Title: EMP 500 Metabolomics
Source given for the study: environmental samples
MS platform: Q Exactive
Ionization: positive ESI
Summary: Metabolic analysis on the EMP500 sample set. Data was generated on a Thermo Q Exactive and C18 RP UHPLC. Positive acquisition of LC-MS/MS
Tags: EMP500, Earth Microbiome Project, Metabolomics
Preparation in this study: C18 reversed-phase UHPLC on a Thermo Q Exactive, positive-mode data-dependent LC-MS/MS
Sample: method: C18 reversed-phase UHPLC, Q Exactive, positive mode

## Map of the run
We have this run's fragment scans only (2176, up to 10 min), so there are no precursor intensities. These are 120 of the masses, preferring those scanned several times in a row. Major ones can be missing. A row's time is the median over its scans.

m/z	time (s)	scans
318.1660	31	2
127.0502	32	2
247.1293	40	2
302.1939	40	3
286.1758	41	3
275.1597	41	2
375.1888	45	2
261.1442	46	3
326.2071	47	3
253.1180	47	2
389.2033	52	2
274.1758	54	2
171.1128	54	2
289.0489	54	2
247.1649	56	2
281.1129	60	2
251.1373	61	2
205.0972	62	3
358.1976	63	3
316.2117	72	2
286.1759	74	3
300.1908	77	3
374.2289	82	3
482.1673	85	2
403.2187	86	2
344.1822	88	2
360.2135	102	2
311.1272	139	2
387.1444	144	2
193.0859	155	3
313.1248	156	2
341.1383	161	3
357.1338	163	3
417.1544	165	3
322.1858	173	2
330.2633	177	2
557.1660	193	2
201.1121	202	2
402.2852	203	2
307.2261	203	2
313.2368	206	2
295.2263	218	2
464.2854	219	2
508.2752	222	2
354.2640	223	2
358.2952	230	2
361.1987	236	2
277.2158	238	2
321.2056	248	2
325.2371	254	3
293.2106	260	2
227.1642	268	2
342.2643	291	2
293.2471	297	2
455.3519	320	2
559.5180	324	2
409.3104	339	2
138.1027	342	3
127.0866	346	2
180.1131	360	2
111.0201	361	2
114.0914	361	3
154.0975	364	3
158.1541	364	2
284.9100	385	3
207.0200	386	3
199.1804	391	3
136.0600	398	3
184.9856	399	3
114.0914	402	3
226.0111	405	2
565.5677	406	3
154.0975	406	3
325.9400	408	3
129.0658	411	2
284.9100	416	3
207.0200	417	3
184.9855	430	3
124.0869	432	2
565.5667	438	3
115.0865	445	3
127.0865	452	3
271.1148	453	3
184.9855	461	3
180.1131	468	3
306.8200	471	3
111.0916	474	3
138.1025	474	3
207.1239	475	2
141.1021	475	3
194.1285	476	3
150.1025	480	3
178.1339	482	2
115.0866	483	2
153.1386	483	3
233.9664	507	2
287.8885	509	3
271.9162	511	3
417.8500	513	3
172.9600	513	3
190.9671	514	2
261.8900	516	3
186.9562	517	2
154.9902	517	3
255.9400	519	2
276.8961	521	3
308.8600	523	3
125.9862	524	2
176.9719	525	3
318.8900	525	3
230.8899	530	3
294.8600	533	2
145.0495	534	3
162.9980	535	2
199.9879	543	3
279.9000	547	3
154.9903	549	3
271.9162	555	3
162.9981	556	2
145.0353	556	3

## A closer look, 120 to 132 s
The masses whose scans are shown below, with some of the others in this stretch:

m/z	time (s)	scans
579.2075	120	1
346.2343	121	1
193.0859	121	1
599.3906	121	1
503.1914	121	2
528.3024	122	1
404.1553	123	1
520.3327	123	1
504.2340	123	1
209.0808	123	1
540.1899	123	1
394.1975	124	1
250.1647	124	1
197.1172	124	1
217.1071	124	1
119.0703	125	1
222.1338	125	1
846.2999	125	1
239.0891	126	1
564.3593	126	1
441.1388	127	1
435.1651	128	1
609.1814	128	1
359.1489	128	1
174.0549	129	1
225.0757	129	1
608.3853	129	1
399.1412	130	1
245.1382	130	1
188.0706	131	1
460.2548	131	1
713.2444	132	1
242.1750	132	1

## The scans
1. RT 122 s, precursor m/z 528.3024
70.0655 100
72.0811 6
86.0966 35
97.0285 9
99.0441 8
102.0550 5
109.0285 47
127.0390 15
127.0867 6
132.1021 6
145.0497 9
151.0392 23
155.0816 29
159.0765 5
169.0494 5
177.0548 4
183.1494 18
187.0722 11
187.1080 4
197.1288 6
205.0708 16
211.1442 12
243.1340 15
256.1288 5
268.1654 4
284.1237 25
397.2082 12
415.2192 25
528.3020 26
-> Likely formula C24H41N5O8 ([M+H]+, ion C24H42N5O8+).
Fragment ions: 70.0655 C4H8N+ | 72.0811 C4H10N+ | 86.0966 C5H12N+ | 97.0285 C5H5O2+ | 99.0441 C5H7O2+ | 102.0550 C4H8NO2+ | 109.0285 C6H5O2+ | 127.0390 C6H7O3+ | 127.0867 C6H11N2O+ | 132.1021 C6H14NO2+ | 145.0497 C6H9O4+ | 151.0392 C8H7O3+ | 155.0816 C7H11N2O2+ | 159.0765 C6H11N2O3+ | 169.0494 C8H9O4+ | 177.0548 C10H9O3+ | 183.1494 C10H19N2O+ | 187.0722 C7H11N2O4+ | 187.1080 C8H15N2O3+ | 197.1288 C10H17N2O2+ | 205.0708 C8H13O6+ | 211.1442 C11H19N2O2+ | 243.1340 C11H19N2O4+ | 256.1288 C11H18N3O4+ | 268.1654 C13H22N3O3+ | 284.1237 C12H18N3O5+ | 397.2082 C18H29N4O6+ | 415.2192 C18H31N4O7+ | 528.3020 precursor

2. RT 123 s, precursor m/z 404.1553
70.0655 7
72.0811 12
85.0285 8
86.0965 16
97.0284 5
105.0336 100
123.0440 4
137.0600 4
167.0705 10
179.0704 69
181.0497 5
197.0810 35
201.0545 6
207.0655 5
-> Composition C17H26NO10+; not identified further. Class: Organooxygen compounds.
Fragment ions: 85.0285 C4H5O2+ | 97.0284 C5H5O2+ | 105.0336 C7H5O+ | 123.0440 C7H7O2+ | 137.0600 C8H9O2+ | 167.0705 C9H11O3+ | 179.0704 C10H11O3+ | 181.0497 C9H9O4+ | 197.0810 C10H13O4+ | 201.0545 C12H9O3+ | 207.0655 C11H11O4+

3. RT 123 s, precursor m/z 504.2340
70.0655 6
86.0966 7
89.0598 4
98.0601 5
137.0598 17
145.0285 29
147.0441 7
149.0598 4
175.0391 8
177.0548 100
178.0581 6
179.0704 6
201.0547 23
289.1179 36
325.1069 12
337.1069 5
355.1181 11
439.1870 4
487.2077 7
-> Tentative composition C25H34N3O8+.
Fragment ions: 70.0655 C4H8N+ | 86.0966 C5H12N+ | 89.0598 C4H9O2+ | 98.0601 C5H8NO+ | 137.0598 C8H9O2+ | 145.0285 C9H5O2+ | 147.0441 C9H7O2+ | 149.0598 C9H9O2+ | 175.0391 C10H7O3+ | 177.0548 C10H9O3+ | 179.0704 C10H11O3+ | 201.0547 C12H9O3+ | 289.1179 C15H17N2O4+ | 325.1069 C19H17O5+ | 355.1181 C20H19O6+ | 439.1870 C24H27N2O6+ | 487.2077 C25H31N2O8+

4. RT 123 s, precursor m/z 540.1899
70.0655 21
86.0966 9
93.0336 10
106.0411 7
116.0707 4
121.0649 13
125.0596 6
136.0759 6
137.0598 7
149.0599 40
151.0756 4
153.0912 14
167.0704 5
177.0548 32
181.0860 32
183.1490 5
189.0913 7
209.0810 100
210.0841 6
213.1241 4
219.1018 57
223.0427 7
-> Low-mass fragments fit 136.0759 C8H10NO+, 93.0336 C6H5O+, 86.0966 C5H12N+, 70.0655 C4H8N+. No confident formula. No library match.

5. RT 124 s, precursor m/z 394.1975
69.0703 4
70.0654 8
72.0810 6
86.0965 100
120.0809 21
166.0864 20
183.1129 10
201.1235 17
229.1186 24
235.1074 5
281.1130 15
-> Likely formula C19H27N3O6 ([M+H]+, ion C19H28N3O6+).
Fragment ions: 69.0703 C5H9+ | 70.0654 C4H8N+ | 72.0810 C4H10N+ | 86.0965 C5H12N+ | 120.0809 C8H10N+ | 166.0864 C9H12NO2+ | 183.1129 C9H15N2O2+ | 201.1235 C9H17N2O3+ | 229.1186 C10H17N2O4+ | 235.1074 C12H15N2O3+ | 281.1130 C13H17N2O5+

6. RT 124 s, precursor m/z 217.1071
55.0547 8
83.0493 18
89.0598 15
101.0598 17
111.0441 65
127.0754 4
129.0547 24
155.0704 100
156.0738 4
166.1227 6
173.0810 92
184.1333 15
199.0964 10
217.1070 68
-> Tentatively Lactone G (AA-DEG), O=C1CCCCC(=O)OCCOCCO1 (C10H16O5, [M+H]+).
Fragment ions: 55.0547 C4H7+ | 83.0493 C5H7O+ | 89.0598 C4H9O2+ | 101.0598 C5H9O2+ | 111.0441 C6H7O2+ | 127.0754 C7H11O2+ | 129.0547 C6H9O3+ | 155.0704 C8H11O3+ | 173.0810 C8H13O4+ | 199.0964 C10H15O4+ | 217.1070 precursor
Structure candidates for C10H16O5 [M+H]+, most likely first: Lactone G (AA-DEG), O=C1CCCCC(=O)OCCOCCO1: 62% | not listed: 38%

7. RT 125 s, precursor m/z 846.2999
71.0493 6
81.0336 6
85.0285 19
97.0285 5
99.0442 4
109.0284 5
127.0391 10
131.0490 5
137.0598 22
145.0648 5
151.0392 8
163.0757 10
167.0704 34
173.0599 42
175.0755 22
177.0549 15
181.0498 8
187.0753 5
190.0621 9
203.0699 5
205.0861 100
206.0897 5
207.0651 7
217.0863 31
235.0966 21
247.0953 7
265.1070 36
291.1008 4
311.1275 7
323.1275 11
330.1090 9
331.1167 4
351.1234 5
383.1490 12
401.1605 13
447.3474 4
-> Likely formula C37H48O21 ([M+NH4]+, ion C37H52NO21+). Class: Lignan glycosides.
Fragment ions: 71.0493 C4H7O+ | 81.0336 C5H5O+ | 85.0285 C4H5O2+ | 97.0285 C5H5O2+ | 99.0442 C5H7O2+ | 109.0284 C6H5O2+ | 127.0391 C6H7O3+ | 131.0490 C9H7O+ | 137.0598 C8H9O2+ | 145.0648 C10H9O+ | 151.0392 C8H7O3+ | 163.0757 C10H11O2+ | 167.0704 C9H11O3+ | 173.0599 C11H9O2+ | 175.0755 C11H11O2+ | 177.0549 C10H9O3+ | 181.0498 C9H9O4+ | 187.0753 C12H11O2+ | 203.0699 C12H11O3+ | 205.0861 C12H13O3+ | 207.0651 C11H11O4+ | 217.0863 C13H13O3+ | 235.0966 C13H15O4+ | 265.1070 C14H17O5+ | 291.1008 C19H15O3+ | 311.1275 C19H19O4+ | 323.1275 C20H19O4+ | 331.1167 C18H19O6+ | 351.1234 C21H19O5+ | 383.1490 C22H23O6+ | 401.1605 C22H25O7+ | 447.3474 C28H47O4+
Structure candidates for C37H48O21 [M+NH4]+, most likely first: COc1cc(C2OCC3C(c4cc(OC)c(OC5OC(COC(=O)CC(=O)O)C(O)C(O)C5O)c(OC)c4)OCC23)cc(OC)c1OC1OC(CO)C(O)C(O)C1O (in silico): 12% | not listed: 88%

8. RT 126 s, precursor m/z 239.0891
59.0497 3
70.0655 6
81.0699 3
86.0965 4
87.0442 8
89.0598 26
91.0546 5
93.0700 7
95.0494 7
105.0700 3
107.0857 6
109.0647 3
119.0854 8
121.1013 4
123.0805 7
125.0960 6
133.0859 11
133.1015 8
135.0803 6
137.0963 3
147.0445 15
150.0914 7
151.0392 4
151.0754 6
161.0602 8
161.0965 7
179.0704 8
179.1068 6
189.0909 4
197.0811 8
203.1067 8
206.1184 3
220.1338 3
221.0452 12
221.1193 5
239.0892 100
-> Appears at about the same time as scan 6, and the two masses fit one molecule, C10H16O5, as [M+H]+ there and [M+Na]+ here. Going by this scan only: Low-mass fragments fit 137.0963 C9H13O+, 107.0857 C8H11+, 95.0494 C6H7O+, 93.0700 C7H9+, 89.0598 C4H9O2+, 87.0442 C4H7O2+, 86.0965 C5H12N+, 81.0699 C6H9+, 70.0655 C4H8N+, 59.0497 C3H7O+. No confident formula. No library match.

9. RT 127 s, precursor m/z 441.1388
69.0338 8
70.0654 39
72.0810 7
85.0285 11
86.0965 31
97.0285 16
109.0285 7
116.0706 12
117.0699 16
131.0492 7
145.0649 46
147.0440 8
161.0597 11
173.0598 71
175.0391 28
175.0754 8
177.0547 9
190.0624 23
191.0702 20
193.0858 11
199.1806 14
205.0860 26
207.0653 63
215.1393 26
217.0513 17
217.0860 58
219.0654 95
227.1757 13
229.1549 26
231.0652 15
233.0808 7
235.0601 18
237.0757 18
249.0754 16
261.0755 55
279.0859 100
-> Mass differences fit C6H10O5 to 279.0859, C6H12O6 to 261.0755. Low-mass fragments fit 117.0699 C9H9+, 116.0706 C5H10NO2+, 109.0285 C6H5O2+, 86.0965 C5H12N+, 85.0285 C4H5O2+, 72.0810 C4H10N+, 70.0654 C4H8N+, 69.0338 C4H5O+. No confident formula. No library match.

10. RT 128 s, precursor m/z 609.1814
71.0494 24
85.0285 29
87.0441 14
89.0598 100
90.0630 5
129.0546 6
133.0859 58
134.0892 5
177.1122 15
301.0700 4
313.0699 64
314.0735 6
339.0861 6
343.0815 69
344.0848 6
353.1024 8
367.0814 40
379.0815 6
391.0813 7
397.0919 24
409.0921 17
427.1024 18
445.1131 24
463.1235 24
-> Tentatively COc1cc(-c2cc(=O)c3c(O)c(C4OC(CO)C(O)C(O)C4OC4OC(C)C(O)C(O)C4O)c(O)cc3o2)ccc1O or a related isomer (C28H32O15, [M+H]+). Class: Flavonoids.
Fragment ions: 71.0494 C4H7O+ | 85.0285 C4H5O2+ | 87.0441 C4H7O2+ | 89.0598 C4H9O2+ | 129.0546 C6H9O3+ | 133.0859 C6H13O3+ | 177.1122 C8H17O4+ | 301.0700 C16H13O6+ | 313.0699 C17H13O6+ | 339.0861 C19H15O6+ | 343.0815 C18H15O7+ | 353.1024 C20H17O6+ | 367.0814 C20H15O7+ | 397.0919 C21H17O8+ | 427.1024 C22H19O9+ | 445.1131 C22H21O10+ | 463.1235 C22H23O11+
Structure candidates for C28H32O15 [M+H]+, most likely first: COc1cc(-c2cc(=O)c3c(O)c(C4OC(CO)C(O)C(O)C4OC4OC(C)C(O)C(O)C4O)c(O)cc3o2)ccc1O: 22% | COc1ccc(-c2cc(=O)c3c(O)c(C4OC(CO)C(O)C(O)C4OC4OC(C)C(O)C(O)C4O)c(O)cc3o2)cc1O (in silico): 8% | COc1cc2oc(-c3ccc(O)c(O)c3)cc(=O)c2c(O)c1C1OC(CO)C(O)C(O)C1OC1OC(C)C(O)C(O)C1O: 3% | not listed: 67%

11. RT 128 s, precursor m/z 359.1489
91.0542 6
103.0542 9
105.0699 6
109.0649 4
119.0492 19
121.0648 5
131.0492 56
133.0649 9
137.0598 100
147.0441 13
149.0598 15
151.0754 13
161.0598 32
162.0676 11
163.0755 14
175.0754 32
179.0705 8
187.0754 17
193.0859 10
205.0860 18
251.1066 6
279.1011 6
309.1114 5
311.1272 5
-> Tentatively COc1cc(C(O)C(CO)Oc2ccc(C=CCO)cc2OC)ccc1O or a related isomer (C20H24O7, [M+H-H2O]+).
Fragment ions: 91.0542 C7H7+ | 103.0542 C8H7+ | 105.0699 C8H9+ | 109.0649 C7H9O+ | 119.0492 C8H7O+ | 121.0648 C8H9O+ | 131.0492 C9H7O+ | 133.0649 C9H9O+ | 137.0598 C8H9O2+ | 147.0441 C9H7O2+ | 149.0598 C9H9O2+ | 151.0754 C9H11O2+ | 161.0598 C10H9O2+ | 162.0676 C10H10O2+• | 163.0755 C10H11O2+ | 175.0754 C11H11O2+ | 179.0705 C10H11O3+ | 187.0754 C12H11O2+ | 193.0859 C11H13O3+ | 205.0860 C12H13O3+ | 251.1066 C17H15O2+ | 279.1011 C18H15O3+ | 309.1114 C19H17O4+ | 311.1272 C19H19O4+
Structure candidates for C20H24O7 [M+H-H2O]+, most likely first: COc1cc(C(O)C(CO)Oc2ccc(C=CCO)cc2OC)ccc1O: 35% | not listed: 65%

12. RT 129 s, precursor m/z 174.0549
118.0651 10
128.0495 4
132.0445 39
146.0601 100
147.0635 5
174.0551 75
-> Composition C10H8NO2+; not identified further. Class: Indoles and derivatives.
Fragment ions: 118.0651 C8H8N+ | 128.0495 C9H6N+ | 132.0445 C8H6NO+ | 146.0601 C9H8NO+ | 174.0551 precursor

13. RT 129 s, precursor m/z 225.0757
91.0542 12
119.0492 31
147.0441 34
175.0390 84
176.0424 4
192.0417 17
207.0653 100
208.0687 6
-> C11H12O5, seen as [M+H]+. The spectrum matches Sinapic acid, COc1cc(C=CC(=O)O)cc(OC)c1O (MSI level 2). Compound class: Cinnamic acids and derivatives.
Fragment ions: 91.0542 C7H7+ benzyl/tropylium | 119.0492 C8H7O+ | 147.0441 C9H7O2+ coumaroyl acylium | 175.0390 C10H7O3+ | 192.0417 C10H8O4+• | 207.0653 C11H11O4+

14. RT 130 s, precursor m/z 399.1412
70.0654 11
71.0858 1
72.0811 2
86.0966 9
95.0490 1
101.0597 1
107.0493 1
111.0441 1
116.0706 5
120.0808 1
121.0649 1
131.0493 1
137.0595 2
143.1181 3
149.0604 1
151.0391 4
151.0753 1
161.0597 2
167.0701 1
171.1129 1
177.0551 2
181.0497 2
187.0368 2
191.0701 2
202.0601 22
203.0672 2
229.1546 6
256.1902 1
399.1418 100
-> Low-mass fragments fit 143.1181 C7H15N2O+, 120.0808 C8H10N+, 116.0706 C5H10NO2+, 107.0493 C7H7O+, 86.0966 C5H12N+, 72.0811 C4H10N+, 71.0858 C5H11+, 70.0654 C4H8N+. Tentative formulas, best first: C18H27N2O4S2+, score 0.12; C18H19N6O5+, score 0.11. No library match.

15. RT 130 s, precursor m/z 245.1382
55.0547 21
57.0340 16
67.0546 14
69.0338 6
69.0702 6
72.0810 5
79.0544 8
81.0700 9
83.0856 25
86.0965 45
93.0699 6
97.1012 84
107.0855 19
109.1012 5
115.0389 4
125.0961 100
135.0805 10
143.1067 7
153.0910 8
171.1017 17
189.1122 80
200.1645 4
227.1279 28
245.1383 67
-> Mass differences fit H2O to 227.1279, C6H10O5 to 83.0856. Low-mass fragments fit 107.0855 C8H11+, 97.1012 C7H13+, 93.0699 C7H9+, 86.0965 C5H12N+, 83.0856 C6H11+, 81.0700 C6H9+, 79.0544 C6H7+, 72.0810 C4H10N+, 69.0702 C5H9+, 69.0338 C4H5O+, 67.0546 C5H7+, 57.0340 C3H5O+, 55.0547 C4H7+. No confident formula. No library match.

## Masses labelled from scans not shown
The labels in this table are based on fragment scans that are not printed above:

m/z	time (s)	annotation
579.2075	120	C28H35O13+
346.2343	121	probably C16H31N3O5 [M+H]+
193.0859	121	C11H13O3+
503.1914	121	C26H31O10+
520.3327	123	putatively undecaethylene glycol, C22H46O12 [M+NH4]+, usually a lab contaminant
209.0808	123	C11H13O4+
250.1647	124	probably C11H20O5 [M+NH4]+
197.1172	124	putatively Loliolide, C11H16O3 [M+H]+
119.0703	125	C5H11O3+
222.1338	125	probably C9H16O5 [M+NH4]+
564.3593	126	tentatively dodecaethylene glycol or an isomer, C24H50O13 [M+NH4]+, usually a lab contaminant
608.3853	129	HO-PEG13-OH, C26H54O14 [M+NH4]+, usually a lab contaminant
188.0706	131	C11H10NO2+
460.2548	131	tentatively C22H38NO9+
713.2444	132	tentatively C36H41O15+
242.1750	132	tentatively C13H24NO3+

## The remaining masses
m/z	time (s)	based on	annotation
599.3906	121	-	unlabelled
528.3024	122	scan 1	probably C24H41N5O8 [M+H]+
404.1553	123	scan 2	C17H26NO10+
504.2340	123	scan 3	tentatively C25H34N3O8+
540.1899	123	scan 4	unlabelled
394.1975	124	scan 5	probably C19H27N3O6 [M+H]+
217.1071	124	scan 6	tentatively Lactone G (AA-DEG), C10H16O5 [M+H]+, usually a lab contaminant
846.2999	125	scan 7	probably C37H48O21 [M+NH4]+
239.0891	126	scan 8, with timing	probably [M+Na]+ of the molecule that gives 217.1071 (tentatively Lactone G (AA-DEG)), usually a lab contaminant
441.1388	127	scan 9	unlabelled
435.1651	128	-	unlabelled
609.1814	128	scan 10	tentatively COc1cc(-c2cc(=O)c3c(O)c(C4OC(CO)C(O)C(O)C4OC4OC(C)C(O)C(O)C4O)c(O)cc3o2)ccc1O or an isomer, C28H32O15 [M+H]+
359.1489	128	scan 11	tentatively COc1cc(C(O)C(CO)Oc2ccc(C=CCO)cc2OC)ccc1O or an isomer, C20H24O7 [M+H-H2O]+
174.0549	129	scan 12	C10H8NO2+
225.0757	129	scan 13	putatively Sinapic acid, C11H12O5 [M+H]+
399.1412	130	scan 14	unlabelled
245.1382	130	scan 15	unlabelled

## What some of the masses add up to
- At 124 s, 2 masses probably come from one molecule, tentatively Lactone G (AA-DEG) (C10H16O5), usually a lab contaminant: 217.1071 [M+H]+ and 239.0891 [M+Na]+.